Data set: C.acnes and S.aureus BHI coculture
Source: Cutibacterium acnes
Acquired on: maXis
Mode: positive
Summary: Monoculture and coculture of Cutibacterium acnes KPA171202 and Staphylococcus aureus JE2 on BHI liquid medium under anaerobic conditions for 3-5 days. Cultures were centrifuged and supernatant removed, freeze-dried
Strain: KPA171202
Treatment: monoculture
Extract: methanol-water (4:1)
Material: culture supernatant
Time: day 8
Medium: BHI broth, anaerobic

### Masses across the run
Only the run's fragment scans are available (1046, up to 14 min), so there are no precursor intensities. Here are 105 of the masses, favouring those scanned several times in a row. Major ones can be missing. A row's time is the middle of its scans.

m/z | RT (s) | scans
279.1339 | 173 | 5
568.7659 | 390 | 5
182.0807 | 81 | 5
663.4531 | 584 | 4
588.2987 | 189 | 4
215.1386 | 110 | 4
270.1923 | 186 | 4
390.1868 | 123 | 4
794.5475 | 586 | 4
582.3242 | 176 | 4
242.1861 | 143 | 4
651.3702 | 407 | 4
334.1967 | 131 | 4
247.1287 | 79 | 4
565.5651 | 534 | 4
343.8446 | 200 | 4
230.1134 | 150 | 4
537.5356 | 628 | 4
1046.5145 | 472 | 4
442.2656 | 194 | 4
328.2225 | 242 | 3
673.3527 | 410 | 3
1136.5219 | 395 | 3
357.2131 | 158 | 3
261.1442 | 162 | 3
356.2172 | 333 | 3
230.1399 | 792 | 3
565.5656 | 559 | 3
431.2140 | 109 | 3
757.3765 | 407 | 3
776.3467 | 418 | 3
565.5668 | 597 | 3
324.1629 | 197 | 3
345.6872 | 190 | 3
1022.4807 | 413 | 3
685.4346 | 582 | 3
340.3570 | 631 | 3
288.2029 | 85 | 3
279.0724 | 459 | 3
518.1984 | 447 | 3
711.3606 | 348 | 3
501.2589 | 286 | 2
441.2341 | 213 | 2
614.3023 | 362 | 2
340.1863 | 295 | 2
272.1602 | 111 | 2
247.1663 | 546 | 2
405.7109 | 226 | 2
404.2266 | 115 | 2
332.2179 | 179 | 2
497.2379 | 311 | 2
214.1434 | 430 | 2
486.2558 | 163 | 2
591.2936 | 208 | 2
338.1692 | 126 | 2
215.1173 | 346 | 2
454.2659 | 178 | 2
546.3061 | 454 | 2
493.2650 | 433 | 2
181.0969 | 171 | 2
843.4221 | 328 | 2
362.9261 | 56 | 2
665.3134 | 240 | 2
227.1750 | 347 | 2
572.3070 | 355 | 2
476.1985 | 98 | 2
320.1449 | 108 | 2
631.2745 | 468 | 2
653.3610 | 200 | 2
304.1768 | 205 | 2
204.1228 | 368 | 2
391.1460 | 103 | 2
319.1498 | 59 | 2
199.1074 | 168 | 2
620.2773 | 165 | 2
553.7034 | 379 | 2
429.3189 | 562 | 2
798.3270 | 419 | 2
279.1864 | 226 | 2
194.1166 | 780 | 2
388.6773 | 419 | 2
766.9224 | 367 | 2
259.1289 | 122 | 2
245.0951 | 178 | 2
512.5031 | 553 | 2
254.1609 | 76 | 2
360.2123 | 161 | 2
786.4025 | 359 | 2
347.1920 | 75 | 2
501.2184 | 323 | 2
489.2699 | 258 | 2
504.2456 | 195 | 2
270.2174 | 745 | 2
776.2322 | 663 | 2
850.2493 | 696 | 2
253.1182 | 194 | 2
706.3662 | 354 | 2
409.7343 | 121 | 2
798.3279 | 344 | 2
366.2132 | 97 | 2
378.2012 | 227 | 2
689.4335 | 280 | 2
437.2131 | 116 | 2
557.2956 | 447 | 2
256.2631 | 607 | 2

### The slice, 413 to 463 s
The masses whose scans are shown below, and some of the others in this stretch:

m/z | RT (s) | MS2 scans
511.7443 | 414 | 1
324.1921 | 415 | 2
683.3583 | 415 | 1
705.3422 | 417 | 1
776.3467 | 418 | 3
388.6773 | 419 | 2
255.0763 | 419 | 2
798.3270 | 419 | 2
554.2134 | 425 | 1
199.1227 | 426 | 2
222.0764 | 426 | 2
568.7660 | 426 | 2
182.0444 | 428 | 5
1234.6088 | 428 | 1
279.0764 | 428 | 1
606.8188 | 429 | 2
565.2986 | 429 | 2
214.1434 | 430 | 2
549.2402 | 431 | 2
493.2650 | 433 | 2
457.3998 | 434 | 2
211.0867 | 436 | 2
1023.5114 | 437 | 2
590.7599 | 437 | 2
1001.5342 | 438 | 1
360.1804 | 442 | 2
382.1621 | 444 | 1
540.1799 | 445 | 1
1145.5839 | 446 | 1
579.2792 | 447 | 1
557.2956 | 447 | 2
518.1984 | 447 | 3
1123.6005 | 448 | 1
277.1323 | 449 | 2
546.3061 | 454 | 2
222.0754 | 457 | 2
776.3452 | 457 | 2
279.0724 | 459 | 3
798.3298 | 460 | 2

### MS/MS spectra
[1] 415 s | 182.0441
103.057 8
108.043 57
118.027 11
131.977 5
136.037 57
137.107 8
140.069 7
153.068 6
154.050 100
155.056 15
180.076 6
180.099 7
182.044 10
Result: Best ion formula, uncertain: C8H8NO4+. This spectrum alone may not be enough to confirm it.

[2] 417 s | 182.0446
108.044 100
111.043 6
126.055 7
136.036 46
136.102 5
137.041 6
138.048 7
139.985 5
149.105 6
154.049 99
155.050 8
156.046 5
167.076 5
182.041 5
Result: Best ion formula, uncertain: C8H8NO4+. This spectrum alone may not be enough to confirm it.
Annotated peaks: m/z 108.044 C6H6NO+ (C2H2O3 lost); m/z 111.043 C6H7O2+ (C2HNO2 lost); m/z 126.055 C6H8NO2+ (C2O2 lost); m/z 154.049 C7H8NO3+ (CO lost)

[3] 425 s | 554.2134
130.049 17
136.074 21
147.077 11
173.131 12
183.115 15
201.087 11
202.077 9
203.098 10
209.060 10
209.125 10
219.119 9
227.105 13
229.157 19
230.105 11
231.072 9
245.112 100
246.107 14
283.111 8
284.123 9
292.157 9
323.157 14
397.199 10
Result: Low-mass fragments fit 173.131 C13H17+, 130.049 C5H8NO3+.

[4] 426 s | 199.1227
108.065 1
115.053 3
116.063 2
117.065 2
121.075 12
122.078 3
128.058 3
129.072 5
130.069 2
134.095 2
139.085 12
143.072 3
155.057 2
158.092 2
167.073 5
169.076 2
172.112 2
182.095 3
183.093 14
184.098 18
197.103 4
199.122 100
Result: Best ion formula, uncertain: C13H15N2+. A better scan would help confirm this.

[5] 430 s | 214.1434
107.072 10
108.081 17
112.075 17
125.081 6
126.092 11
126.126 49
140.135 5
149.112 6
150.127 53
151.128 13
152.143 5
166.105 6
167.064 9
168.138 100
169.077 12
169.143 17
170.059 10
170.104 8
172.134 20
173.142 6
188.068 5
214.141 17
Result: Best ion formula, uncertain: C11H20NO3+. This spectrum alone may not be enough to confirm it.
Possible structures for C11H19NO3 [M+H]+ (probability): 4-methyl-2-[[(Z)-4-oxopent-2-en-2-yl]amino]pentanoic acid, CC(=O)C=C(C)NC(CC(C)C)C(=O)O, p=38%; 2-acetamido-3-propylhex-2-enoic acid, CCCC(CCC)=C(NC(C)=O)C(=O)O, p=4%; N-methyl-N-[(3R)-5-methyl-2-oxohexan-3-yl]-2-oxopropanamide, CC(=O)C(=O)N(C)C(CC(C)C)C(C)=O, p=3%; not listed, p=55%
Annotated peaks: m/z 108.081 C7H10N+ (C4H10O3 lost); m/z 112.075 C6H10NO+ (C5H10O2 lost); m/z 150.127 C10H16N+ (CH2O2 + H2O lost); m/z 152.143 C10H18N+ (CH2O3 lost); m/z 168.138 C10H18NO+ (CH2O2 lost); m/z 214.141 precursor

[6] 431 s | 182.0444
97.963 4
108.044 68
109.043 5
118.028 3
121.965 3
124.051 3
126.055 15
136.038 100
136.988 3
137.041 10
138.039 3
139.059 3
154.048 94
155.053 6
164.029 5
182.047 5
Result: Best ion formula, uncertain: C8H8NO4+. This spectrum alone may not be enough to confirm it.

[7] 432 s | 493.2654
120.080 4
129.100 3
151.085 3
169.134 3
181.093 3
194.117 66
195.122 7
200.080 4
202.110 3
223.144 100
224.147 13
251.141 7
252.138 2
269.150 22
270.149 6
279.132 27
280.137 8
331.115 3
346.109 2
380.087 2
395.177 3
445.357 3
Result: C24H37N4O7+; most likely C24H36N4O7 as [M+H]+. No structure assigned.
Annotated peaks: m/z 120.080 C8H10N+; m/z 194.117 C11H16NO2+; m/z 223.144 C12H19N2O2+; m/z 251.141 C18H19O+; m/z 269.150 C13H21N2O4+; m/z 279.132 C14H19N2O4+

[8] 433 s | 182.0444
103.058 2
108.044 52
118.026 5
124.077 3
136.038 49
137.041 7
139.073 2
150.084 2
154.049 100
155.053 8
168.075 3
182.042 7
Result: Best ion formula, uncertain: C8H8NO4+. This spectrum alone may not be enough to confirm it.
Annotated peaks: m/z 108.044 C6H6NO+ (C2H2O3 lost); m/z 154.049 C7H8NO3+ (CO lost); m/z 182.042 precursor

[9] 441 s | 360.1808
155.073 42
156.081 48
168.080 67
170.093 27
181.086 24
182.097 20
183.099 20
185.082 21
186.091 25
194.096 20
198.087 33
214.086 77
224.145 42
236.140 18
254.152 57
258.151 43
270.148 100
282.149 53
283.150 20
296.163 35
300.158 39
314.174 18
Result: C20H26NO5+; most likely C20H25NO5 as [M+H]+. No structure assigned.
Annotated peaks: m/z 155.073 C11H9N+•; m/z 156.081 C11H10N+; m/z 168.080 C12H10N+ (C8H16O5 lost); m/z 181.086 C10H13O3+ (C10H13NO2 lost); m/z 185.082 C12H11NO+•; m/z 186.091 C12H12NO+ (C8H14O4 lost); m/z 194.096 C14H12N+ (C6H14O5 lost); m/z 198.087 C10H14O4+•; m/z 236.140 C14H20O3+•; m/z 254.152 C17H20NO+ (C3H6O4 lost); m/z 270.148 C17H20NO2+ (C3H6O3 lost); m/z 282.149 C18H20NO2+ (C2H6O3 lost); m/z 296.163 C19H22NO2+ (CH2O2 + H2O lost); m/z 300.158 C18H22NO3+ (C2H4O2 lost); m/z 314.174 C19H24NO3+ (CH2O2 lost)

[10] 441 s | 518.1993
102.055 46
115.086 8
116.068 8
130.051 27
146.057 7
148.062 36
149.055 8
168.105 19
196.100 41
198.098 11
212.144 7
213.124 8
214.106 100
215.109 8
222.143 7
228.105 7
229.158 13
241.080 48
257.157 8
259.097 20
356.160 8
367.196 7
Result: Best ion formula, uncertain: C21H32N3O12+.
Possible structures for C21H31N3O12 [M+H]+ (probability): CCC(C)C(NC(=O)C(=O)CCC(=O)O)C(=O)NC(CCC(=O)O)C(=O)NC(CCC(=O)O)C(=O)O (in silico), p=5%; CC(C)CC(NC(=O)C(=O)CCC(=O)O)C(=O)NC(CCC(=O)O)C(=O)NC(CCC(=O)O)C(=O)O (in silico), p=5%; not listed, p=90%
Annotated peaks: m/z 102.055 C4H8NO2+; m/z 115.086 C5H11N2O+; m/z 130.051 C8H6N2+•; m/z 148.062 C8H8N2O+•; m/z 149.055 C4H9N2O4+; m/z 196.100 C13H12N2+•; m/z 214.106 C10H16NO4+; m/z 222.143 C8H20N3O4+; m/z 229.158 C16H21O+; m/z 241.080 C10H13N2O5+; m/z 259.097 C18H13NO+•; m/z 356.160 C19H22N3O4+

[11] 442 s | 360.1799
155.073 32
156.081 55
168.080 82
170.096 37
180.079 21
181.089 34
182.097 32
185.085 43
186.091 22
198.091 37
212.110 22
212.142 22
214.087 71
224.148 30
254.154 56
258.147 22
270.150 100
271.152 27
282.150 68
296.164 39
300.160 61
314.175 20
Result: C20H26NO5+; most likely C20H25NO5 as [M+H]+. No structure assigned.

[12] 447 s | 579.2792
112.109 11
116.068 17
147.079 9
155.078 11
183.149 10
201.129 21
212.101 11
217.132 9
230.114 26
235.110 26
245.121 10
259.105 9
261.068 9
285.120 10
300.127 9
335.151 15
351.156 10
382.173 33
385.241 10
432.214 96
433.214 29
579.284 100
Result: No annotation.

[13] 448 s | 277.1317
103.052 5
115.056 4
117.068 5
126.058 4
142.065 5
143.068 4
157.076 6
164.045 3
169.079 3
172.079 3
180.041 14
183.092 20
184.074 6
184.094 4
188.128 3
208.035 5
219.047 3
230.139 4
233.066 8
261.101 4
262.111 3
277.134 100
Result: Low-mass fragments fit 142.065 C10H8N+.

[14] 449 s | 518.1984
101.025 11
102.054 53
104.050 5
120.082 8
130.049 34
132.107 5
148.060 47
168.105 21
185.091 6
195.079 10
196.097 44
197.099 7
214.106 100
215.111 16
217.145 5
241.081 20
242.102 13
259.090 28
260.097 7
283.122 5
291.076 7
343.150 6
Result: Best ion formula, uncertain: C21H32N3O12+.
Possible structures for C21H31N3O12 [M+H]+ (probability): CCC(C)C(NC(=O)C(=O)CCC(=O)O)C(=O)NC(CCC(=O)O)C(=O)NC(CCC(=O)O)C(=O)O (in silico), p=5%; CC(C)CC(NC(=O)C(=O)CCC(=O)O)C(=O)NC(CCC(=O)O)C(=O)NC(CCC(=O)O)C(=O)O (in silico), p=5%; not listed, p=90%
Annotated peaks: m/z 102.054 C4H8NO2+; m/z 104.050 C7H6N+; m/z 130.049 C5H8NO3+; m/z 148.060 C5H10NO4+; m/z 185.091 C8H13N2O3+; m/z 214.106 C10H16NO4+; m/z 241.081 C10H13N2O5+; m/z 259.090 C10H15N2O6+; m/z 260.097 C7H18NO9+; m/z 283.122 C20H15N2+

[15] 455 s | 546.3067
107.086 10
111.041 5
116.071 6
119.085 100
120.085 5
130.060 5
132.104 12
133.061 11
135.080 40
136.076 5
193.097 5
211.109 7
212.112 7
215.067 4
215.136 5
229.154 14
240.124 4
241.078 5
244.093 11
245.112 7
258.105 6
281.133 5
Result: Low-mass fragments fit 135.080 C9H11O+, 119.085 C9H11+, 107.086 C8H11+.

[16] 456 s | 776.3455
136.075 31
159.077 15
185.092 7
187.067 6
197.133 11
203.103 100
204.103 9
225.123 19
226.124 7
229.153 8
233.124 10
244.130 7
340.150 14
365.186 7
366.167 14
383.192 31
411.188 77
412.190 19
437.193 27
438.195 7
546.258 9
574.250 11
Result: C35H50N7O13+; most likely C35H49N7O13 as [M+H]+. No structure assigned. Likely class: Polypeptides.
Annotated peaks: m/z 136.075 C8H10NO+; m/z 185.092 C8H13N2O3+; m/z 197.133 C15H17+; m/z 203.103 C9H11N6+; m/z 244.130 C11H14N7+; m/z 365.186 C22H25N2O3+; m/z 383.192 C17H27N4O6+; m/z 437.193 C26H29O6+

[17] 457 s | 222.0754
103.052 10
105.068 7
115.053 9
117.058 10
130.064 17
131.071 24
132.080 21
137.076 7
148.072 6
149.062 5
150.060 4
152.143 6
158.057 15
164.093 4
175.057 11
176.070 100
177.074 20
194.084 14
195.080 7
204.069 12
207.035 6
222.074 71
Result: C11H12NO4+; most likely C11H11NO4 as [M+H]+. No structure assigned. A better scan would help confirm this.
Annotated peaks: m/z 115.053 C9H7+ (C2H5NO4 lost); m/z 130.064 C9H8N+ (C2H4O4 lost); m/z 132.080 C9H10N+ (C2H2O4 lost); m/z 176.070 C10H10NO2+ (CH2O2 lost); m/z 222.074 precursor

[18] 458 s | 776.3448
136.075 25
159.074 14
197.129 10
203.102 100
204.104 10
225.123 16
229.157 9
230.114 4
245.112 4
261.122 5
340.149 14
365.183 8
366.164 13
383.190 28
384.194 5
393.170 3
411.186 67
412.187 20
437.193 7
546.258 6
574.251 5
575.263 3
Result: C35H50N7O13+; most likely C35H49N7O13 as [M+H]+. No structure assigned. Likely class: Polypeptides.
Possible structures for C35H49N7O13 [M+H]+ (probability): CC(C)CC(NC(=O)C1CCC(=O)N1)C(=O)NC(CC(=O)O)C(=O)NC(C)C(=O)NC(Cc1ccc(O)cc1)C(=O)N1CCCC1C(=O)NC(CO)C(=O)O (in silico), p=10%; not listed, p=90%
Annotated peaks: m/z 136.075 C8H10NO+; m/z 203.102 C8H15N2O4+; m/z 225.123 C11H17N2O3+; m/z 229.157 C16H21O+; m/z 230.114 C10H12N7+; m/z 245.112 C10H17N2O5+; m/z 261.122 C14H17N2O3+; m/z 365.183 C22H25N2O3+; m/z 366.164 C17H24N3O6+; m/z 574.251 C32H36N3O7+

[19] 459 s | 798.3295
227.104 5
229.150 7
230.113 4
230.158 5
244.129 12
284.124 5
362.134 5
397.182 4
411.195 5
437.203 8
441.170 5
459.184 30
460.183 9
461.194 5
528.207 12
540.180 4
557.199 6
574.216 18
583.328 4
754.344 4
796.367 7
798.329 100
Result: Appears at about the same time as scan 16, and the two masses fit one molecule, C35H49N7O13, as [M+H]+ there and [M+Na]+ here. So this ion is probably C35H49N7NaO13+.
Annotated peaks: m/z 230.158 C7H21N5NaO2+; m/z 798.329 precursor

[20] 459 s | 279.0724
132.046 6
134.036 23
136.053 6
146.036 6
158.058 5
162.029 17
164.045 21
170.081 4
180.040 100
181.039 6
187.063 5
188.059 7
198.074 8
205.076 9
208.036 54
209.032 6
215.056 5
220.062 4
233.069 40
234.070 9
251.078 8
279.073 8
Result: C11H11N4O5+; most likely C11H10N4O5 as [M+H]+. No structure assigned.
Possible structures for C11H10N4O5 [M+H]+ (probability): CC(NC(=O)c1ccc2[nH]c(=O)c(=O)[nH]c2n1)C(=O)O (in silico), p=15%; not listed, p=85%
Annotated peaks: m/z 134.036 C8H6O2+•; m/z 162.029 C7H4N3O2+ (C4H7NO3 lost); m/z 164.045 C7H6N3O2+ (C4H5NO3 lost); m/z 180.040 C7H6N3O3+ (C4H5NO2 lost); m/z 215.056 C10H7N4O2+ (CH2O2 + H2O lost); m/z 279.073 precursor

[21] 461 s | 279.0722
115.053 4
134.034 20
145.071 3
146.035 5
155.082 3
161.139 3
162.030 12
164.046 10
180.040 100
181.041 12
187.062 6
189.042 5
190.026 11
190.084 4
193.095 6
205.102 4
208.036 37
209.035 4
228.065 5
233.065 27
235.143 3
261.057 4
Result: C11H11N4O5+; most likely C11H10N4O5 as [M+H]+. No structure assigned.
Possible structures for C11H10N4O5 [M+H]+ (probability): CC(NC(=O)c1ccc2[nH]c(=O)c(=O)[nH]c2n1)C(=O)O (in silico), p=15%; not listed, p=85%
Annotated peaks: m/z 115.053 C9H7+ (C2H4N4O5 lost); m/z 134.034 C6H4N3O+ (C5H7NO4 lost); m/z 146.035 C7H4N3O+ (C4H7NO4 lost); m/z 162.030 C9H6O3+•; m/z 164.046 C9H8O3+•; m/z 180.040 C7H6N3O3+ (C4H5NO2 lost); m/z 233.065 C10H9N4O3+ (CH2O2 lost)

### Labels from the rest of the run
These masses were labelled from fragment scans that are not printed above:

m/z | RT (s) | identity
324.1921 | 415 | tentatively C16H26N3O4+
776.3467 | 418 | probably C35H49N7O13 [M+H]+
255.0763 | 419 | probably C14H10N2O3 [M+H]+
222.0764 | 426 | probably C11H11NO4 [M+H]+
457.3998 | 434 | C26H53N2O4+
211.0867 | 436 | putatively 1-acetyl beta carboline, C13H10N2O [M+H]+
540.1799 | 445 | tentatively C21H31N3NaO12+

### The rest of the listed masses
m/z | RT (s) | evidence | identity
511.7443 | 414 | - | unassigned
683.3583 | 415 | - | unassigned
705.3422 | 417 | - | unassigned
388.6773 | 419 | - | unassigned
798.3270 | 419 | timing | probably [M+Na]+ of the molecule that gives 776.3467 (C35H49N7O13)
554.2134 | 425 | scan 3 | unassigned
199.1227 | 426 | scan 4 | tentatively C13H15N2+
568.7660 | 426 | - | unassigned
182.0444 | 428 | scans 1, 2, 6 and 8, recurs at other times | tentatively C8H8NO4+ (perhaps background, or a peak's tail)
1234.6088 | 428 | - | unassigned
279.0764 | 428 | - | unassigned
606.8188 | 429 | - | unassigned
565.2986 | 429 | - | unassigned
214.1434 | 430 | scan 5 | tentatively C11H20NO3+
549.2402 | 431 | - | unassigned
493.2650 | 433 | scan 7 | probably C24H36N4O7 [M+H]+
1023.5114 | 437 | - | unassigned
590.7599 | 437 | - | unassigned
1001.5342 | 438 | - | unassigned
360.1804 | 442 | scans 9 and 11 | probably C20H25NO5 [M+H]+
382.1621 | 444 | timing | probably [M+Na]+ of the molecule that gives 360.1804 (C20H25NO5)
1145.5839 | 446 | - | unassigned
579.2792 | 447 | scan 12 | unassigned
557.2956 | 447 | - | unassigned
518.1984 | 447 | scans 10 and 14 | tentatively C21H32N3O12+
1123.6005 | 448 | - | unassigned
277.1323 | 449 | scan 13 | unassigned
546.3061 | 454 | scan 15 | unassigned
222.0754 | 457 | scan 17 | probably C11H11NO4 [M+H]+
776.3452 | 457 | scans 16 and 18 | probably C35H49N7O13 [M+H]+
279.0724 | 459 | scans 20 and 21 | probably C11H10N4O5 [M+H]+
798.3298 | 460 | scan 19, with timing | probably [M+Na]+ of the molecule that gives 776.3452 (C35H49N7O13)

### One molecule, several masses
- At 418 s, 2 masses probably come from one molecule, C35H49N7O13: 776.3467 [M+H]+ and 798.3270 [M+Na]+.
- At 442 s, 2 masses probably come from one molecule, C20H25NO5: 360.1804 [M+H]+ and 382.1621 [M+Na]+.
- At 457 s, 2 masses probably come from one molecule, C35H49N7O13: 776.3452 [M+H]+ and 798.3298 [M+Na]+.